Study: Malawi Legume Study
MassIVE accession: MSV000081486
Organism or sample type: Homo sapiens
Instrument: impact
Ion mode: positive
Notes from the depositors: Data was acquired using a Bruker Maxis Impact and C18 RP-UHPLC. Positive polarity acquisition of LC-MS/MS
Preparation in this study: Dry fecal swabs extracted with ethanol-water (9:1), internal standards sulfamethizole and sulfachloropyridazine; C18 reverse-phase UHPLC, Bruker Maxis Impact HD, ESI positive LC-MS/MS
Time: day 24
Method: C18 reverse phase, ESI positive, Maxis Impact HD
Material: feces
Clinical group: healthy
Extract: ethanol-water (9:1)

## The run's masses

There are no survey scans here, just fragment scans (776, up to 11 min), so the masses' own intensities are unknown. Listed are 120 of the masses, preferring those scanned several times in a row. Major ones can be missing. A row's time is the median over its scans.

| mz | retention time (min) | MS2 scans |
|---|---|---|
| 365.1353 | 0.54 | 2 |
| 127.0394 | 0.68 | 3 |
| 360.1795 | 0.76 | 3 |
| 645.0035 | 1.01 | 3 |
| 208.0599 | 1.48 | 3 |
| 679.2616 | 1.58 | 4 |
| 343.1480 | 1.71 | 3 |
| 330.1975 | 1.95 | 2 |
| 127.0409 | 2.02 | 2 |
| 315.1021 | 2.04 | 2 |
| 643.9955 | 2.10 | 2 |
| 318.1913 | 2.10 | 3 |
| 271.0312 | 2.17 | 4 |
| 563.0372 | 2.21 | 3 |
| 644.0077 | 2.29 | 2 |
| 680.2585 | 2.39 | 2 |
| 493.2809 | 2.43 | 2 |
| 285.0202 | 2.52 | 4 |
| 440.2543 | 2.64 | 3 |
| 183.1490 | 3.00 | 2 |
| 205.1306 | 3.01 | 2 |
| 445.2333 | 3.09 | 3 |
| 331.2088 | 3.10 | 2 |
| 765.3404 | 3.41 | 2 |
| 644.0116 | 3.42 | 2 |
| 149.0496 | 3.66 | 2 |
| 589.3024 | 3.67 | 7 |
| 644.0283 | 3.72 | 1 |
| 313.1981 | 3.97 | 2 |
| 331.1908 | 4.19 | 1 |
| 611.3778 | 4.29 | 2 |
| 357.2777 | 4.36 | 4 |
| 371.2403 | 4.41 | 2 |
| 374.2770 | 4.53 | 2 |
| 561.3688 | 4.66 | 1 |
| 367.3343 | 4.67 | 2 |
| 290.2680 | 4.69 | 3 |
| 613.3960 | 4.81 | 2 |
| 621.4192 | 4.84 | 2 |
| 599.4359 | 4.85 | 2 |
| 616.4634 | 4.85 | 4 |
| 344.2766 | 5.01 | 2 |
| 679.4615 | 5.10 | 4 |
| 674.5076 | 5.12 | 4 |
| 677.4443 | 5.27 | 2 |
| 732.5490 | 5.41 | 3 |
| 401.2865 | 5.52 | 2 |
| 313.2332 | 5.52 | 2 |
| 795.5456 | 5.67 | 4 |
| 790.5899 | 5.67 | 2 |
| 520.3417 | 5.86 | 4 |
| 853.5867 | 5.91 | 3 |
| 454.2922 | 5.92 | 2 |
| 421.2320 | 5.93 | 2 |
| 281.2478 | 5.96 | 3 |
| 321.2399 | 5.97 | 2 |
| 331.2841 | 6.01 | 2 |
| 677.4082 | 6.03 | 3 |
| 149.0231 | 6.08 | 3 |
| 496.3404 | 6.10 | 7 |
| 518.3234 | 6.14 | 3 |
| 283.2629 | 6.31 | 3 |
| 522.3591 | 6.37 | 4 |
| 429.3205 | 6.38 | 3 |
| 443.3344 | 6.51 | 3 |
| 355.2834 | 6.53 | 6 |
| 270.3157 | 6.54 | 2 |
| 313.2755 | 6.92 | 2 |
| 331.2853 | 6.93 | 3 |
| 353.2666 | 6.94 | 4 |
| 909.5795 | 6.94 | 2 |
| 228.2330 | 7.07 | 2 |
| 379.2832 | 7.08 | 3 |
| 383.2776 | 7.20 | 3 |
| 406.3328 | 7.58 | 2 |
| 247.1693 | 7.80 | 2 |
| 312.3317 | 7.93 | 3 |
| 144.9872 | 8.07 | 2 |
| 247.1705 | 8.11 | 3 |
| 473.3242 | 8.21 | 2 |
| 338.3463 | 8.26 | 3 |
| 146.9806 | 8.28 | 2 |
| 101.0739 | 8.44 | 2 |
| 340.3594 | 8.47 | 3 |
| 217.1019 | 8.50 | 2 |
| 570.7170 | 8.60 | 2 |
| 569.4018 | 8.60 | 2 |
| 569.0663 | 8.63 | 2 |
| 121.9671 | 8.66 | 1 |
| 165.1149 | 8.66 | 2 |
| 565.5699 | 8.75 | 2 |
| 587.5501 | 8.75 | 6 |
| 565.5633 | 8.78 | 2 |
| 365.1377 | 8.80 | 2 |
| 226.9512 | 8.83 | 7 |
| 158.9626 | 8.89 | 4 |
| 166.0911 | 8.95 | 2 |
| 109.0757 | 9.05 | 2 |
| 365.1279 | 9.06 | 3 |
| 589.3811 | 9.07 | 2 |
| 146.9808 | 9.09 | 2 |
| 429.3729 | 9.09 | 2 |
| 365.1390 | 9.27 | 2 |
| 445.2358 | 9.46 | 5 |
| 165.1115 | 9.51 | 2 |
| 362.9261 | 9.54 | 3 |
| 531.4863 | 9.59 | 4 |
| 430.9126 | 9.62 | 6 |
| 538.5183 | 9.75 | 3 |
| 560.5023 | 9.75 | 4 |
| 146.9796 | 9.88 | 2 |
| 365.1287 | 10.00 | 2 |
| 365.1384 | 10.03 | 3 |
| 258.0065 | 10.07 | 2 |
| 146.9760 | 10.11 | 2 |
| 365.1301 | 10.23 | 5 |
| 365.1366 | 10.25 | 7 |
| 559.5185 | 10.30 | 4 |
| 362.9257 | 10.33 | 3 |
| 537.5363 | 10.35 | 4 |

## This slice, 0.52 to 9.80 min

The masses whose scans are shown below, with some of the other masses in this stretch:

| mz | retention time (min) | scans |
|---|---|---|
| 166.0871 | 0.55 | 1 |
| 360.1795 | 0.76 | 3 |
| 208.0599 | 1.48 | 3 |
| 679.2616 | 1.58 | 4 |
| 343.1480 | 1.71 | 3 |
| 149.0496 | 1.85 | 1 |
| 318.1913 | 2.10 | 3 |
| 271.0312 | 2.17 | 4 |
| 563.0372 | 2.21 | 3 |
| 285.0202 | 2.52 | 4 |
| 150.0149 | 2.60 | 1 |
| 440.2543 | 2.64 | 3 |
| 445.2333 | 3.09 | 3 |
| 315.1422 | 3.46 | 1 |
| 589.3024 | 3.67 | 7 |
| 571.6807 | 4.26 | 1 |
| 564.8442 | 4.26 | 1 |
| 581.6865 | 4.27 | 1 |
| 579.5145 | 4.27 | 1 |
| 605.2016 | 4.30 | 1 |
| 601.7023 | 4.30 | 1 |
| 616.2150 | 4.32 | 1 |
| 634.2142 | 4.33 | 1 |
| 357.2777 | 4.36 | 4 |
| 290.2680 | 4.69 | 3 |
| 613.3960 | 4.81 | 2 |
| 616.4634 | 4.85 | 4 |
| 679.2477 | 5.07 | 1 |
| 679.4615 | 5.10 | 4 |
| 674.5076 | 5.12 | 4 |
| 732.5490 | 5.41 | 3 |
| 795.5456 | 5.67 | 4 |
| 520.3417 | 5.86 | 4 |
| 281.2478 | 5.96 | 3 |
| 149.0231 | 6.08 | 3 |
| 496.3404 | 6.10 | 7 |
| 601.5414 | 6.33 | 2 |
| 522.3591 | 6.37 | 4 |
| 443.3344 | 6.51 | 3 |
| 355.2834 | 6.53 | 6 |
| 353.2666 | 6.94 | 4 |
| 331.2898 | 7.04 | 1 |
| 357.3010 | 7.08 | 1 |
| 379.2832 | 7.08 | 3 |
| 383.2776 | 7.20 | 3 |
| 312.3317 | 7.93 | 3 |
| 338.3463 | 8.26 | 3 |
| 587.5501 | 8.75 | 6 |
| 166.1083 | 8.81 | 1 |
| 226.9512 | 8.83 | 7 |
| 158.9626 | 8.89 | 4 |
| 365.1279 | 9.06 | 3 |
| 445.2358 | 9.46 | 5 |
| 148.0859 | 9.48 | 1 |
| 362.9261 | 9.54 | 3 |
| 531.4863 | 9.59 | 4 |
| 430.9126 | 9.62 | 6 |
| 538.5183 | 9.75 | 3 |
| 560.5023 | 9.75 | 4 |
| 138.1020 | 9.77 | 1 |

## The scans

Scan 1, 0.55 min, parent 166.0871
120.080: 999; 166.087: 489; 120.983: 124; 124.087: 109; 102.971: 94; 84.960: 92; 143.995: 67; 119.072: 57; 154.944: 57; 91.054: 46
C9H12NO2+; most likely C9H11NO2 as [M+H]+. No structure assigned.
Assigned peaks:
166.087 precursor
120.080 C8H10N+ (CH2O2 lost)
91.054 C7H7+ (C2H5NO2 lost)
Ranked candidates for C9H11NO2 [M+H]+:
30% Phenylalanine, NC(Cc1ccccc1)C(=O)O
70% not listed

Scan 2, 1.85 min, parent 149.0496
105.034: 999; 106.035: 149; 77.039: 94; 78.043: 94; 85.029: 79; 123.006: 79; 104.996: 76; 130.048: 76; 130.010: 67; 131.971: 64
Fragments with one fitting formula: 77.039 C6H5+.

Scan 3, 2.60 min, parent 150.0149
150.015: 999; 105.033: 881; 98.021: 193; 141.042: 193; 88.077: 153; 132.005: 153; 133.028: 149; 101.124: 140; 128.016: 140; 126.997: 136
Losses from the precursor: H2O to 132.005.

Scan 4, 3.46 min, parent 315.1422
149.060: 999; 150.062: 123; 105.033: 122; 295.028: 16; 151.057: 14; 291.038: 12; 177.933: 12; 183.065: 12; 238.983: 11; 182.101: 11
Ion formula probably C18H20NO4+. What was isolated is the M+1 isotope of that ion.

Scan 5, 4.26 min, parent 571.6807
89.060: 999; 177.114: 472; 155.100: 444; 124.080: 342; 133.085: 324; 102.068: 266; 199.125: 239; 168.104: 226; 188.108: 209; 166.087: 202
Fragments with one fitting formula: 89.060 C4H9O2+.

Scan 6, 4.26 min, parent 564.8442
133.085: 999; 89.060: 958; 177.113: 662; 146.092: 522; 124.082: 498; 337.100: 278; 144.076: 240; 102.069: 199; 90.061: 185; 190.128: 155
Fragments with one fitting formula: 146.092 C5H12N3O2+, 144.076 C5H10N3O2+, 89.060 C4H9O2+.

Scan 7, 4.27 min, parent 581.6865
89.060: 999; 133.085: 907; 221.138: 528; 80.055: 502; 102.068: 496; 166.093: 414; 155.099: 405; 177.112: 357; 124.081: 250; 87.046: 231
Fragments with one fitting formula: 89.060 C4H9O2+.

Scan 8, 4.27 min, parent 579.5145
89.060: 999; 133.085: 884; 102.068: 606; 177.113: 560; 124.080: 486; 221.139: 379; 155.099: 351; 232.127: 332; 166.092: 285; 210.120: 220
Fragments with one fitting formula: 89.060 C4H9O2+.

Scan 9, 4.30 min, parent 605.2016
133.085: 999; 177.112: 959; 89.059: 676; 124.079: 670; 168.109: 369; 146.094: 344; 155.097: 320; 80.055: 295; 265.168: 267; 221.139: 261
Fragments with one fitting formula: 89.059 C4H9O2+.

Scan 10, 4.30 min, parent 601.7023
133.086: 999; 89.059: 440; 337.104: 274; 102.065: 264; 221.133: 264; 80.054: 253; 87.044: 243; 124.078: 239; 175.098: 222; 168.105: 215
Fragments with one fitting formula: 102.065 C3H8N3O+, 89.059 C4H9O2+, 87.044 C4H7O2+.

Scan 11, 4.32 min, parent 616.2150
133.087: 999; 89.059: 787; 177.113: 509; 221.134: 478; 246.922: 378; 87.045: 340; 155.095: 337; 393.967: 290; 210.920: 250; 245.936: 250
Fragments with one fitting formula: 133.087 C6H13O3+, 89.059 C4H9O2+, 87.045 C4H7O2+.

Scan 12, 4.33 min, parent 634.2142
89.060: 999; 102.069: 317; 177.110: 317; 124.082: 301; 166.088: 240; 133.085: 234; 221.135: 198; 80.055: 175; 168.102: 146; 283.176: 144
Fragments with one fitting formula: 89.060 C4H9O2+.

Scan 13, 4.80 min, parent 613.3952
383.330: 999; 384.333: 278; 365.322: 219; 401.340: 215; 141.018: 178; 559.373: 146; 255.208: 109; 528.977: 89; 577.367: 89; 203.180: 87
Composition C33H57O10+; not identified further. Likely class: Steroids and steroid derivatives.
Assigned peaks:
401.340 C27H45O2+
383.330 C27H43O+
203.180 C15H23+
141.018 C6H5O4+
Ranked candidates for C33H56O10 [M+H]+:
14% cholestane-3,7,12,25-tetrol-3-glucuronide, CC(CCCC(C)(C)O)C1CCC2C3C(O)CC4CC(OC5OC(C(=O)O)C(O)C(O)C5O)CCC4(C)C3CC(O)C12C
3% CC(CO)CCCC(C)C1CCC2C3C(O)CC4CC(OC5OC(C(=O)O)C(O)C(O)C5O)CCC4(C)C3CC(O)C12C (in silico)
83% not listed

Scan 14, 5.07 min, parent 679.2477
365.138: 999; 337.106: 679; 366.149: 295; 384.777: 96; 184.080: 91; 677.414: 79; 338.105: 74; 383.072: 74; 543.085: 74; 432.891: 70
Ion formula probably C35H35N8O5S+.
Ranked candidates for C35H34N8O5S [M+H]+:
32% [C-]#[N+]C(=Cc1cc2c(s1)-c1ccc(N(C)CCOC(=O)NCc3ccc(COc4nc(N)nc5nc[nH]c45)cc3)cc1C2(C)C)C(=O)OC
7% COC(=O)C(C#N)=Cc1cc2c(s1)-c1ccc(N(C)CCOC(=O)NCc3ccc(COc4nc(N)nc5nc[nH]c45)cc3)cc1C2(C)C
61% not listed

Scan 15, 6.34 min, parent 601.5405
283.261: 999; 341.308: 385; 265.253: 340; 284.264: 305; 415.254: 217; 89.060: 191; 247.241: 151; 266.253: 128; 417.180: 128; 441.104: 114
Composition C36H73O6+; not identified further.
Assigned peaks:
341.308 C21H41O3+
283.261 C18H35O2+
265.253 C18H33O+
247.241 C18H31+

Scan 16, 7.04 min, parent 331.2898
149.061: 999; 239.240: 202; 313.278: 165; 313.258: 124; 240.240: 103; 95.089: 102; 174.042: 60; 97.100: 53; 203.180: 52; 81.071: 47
Losses from the precursor: H2O to 313.278. Fragments with one fitting formula: 97.100 C7H13+.

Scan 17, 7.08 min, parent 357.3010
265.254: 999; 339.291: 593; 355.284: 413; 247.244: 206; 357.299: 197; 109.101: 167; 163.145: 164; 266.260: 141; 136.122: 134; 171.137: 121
Composition C21H41O4+; not identified further.
Assigned peaks:
357.299 precursor
339.291 C21H39O3+ (H2O lost)
265.254 C18H33O+ (C3H8O3 lost)
171.137 C10H19O2+
109.101 C8H13+

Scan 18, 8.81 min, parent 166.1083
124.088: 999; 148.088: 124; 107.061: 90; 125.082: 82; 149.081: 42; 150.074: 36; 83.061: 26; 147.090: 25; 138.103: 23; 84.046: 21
C7H12N5+; most likely C7H11N5 as [M+H]+. No structure assigned.
Assigned peaks:
149.081 C7H9N4+ (NH3 lost)
125.082 C5H9N4+ (C2H3N lost)
124.088 C6H10N3+ (CH2N2 lost)
107.061 C6H7N2+ (CH5N3 lost)
Ranked candidates for C7H11N5 [M+H]+:
21% 2-(4,6-dimethylpyrimidin-2-yl)guanidine, Cc1cc(C)nc(N=C(N)N)n1
8% 2-(2,6-dimethylpyrimidin-4-yl)guanidine, Cc1cc(N=C(N)N)nc(C)n1
71% not listed

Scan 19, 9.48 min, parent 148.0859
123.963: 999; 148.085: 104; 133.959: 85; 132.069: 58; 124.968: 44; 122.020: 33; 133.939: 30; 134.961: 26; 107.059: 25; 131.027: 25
Ion formula probably C8H10N3+. May be an in-source fragment. Some main peaks are unassigned, so the spectrum may be mixed.

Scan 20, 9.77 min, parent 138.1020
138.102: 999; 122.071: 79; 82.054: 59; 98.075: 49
C7H12N3+; most likely C7H11N3 as [M+H]+. No structure assigned.
Assigned peaks:
138.102 precursor
122.071 C6H8N3+ (CH4 lost)
Ranked candidates for C7H11N3 [M+H]+:
12% N-(1-methylimidazol-2-yl)propan-1-imine, CCC=Nc1nccn1C
6% 5-N,5-N-dimethylpyridine-2,5-diamine, CN(C)c1ccc(N)nc1
4% 5-methyl-N-prop-1-en-2-yl-1H-imidazol-2-amine, C=C(C)Nc1ncc(C)[nH]1
78% not listed

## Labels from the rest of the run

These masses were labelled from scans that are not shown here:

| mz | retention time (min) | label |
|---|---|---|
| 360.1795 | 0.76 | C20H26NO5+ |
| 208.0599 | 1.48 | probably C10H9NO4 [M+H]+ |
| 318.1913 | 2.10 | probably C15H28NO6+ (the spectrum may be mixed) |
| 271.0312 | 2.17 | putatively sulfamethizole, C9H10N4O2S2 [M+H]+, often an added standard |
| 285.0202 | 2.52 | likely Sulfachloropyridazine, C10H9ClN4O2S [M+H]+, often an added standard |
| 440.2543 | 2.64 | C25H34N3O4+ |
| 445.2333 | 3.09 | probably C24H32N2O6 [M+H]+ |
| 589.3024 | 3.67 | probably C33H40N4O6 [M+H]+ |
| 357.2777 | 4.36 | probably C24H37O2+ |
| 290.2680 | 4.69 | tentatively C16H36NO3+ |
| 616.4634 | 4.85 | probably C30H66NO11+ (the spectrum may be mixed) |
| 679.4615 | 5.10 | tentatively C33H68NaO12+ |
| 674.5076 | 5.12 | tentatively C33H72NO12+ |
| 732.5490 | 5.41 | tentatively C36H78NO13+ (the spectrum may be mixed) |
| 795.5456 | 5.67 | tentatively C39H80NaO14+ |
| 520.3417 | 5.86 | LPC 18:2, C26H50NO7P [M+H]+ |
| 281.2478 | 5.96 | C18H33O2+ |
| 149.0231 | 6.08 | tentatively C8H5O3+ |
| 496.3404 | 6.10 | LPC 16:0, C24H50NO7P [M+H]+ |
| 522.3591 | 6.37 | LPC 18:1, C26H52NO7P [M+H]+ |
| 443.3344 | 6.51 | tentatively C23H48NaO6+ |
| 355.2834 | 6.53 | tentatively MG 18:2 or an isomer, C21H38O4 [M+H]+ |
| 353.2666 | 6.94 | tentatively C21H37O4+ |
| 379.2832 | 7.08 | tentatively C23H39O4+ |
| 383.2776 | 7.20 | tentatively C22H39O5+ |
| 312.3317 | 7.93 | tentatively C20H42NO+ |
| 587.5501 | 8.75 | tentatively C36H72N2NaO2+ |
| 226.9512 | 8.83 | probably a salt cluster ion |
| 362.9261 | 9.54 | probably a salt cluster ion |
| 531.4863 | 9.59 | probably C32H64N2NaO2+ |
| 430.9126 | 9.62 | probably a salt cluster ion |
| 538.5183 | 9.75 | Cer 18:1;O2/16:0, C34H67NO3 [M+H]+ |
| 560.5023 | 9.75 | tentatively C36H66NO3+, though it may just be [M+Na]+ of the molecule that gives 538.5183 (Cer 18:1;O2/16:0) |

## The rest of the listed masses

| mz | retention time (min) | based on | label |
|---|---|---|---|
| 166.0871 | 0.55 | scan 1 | probably C9H11NO2 [M+H]+ |
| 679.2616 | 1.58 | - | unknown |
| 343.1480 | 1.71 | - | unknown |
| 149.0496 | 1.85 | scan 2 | unknown |
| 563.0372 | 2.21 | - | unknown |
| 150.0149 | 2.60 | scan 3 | unknown |
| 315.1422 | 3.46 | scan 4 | perhaps an isotope peak of C18H20NO4+ |
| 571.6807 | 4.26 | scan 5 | unknown |
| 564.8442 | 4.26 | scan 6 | unknown |
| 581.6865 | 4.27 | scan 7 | unknown |
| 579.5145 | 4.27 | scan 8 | unknown |
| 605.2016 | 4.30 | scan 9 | unknown |
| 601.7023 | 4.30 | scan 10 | unknown |
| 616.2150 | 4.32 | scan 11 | unknown |
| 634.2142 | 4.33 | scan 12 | unknown |
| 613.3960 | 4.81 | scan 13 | C33H57O10+ |
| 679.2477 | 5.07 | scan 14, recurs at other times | tentatively C35H35N8O5S+ (perhaps background, or a peak's tail) |
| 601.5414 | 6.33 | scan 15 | C36H73O6+ |
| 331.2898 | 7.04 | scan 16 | unknown |
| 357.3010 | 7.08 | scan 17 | C21H41O4+ |
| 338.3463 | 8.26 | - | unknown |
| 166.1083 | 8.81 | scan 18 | probably C7H11N5 [M+H]+ |
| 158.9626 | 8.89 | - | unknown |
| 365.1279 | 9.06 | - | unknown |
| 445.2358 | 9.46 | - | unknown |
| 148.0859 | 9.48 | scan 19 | tentatively C8H10N3+ (the spectrum may be mixed) |
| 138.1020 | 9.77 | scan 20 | probably C7H11N3 [M+H]+ |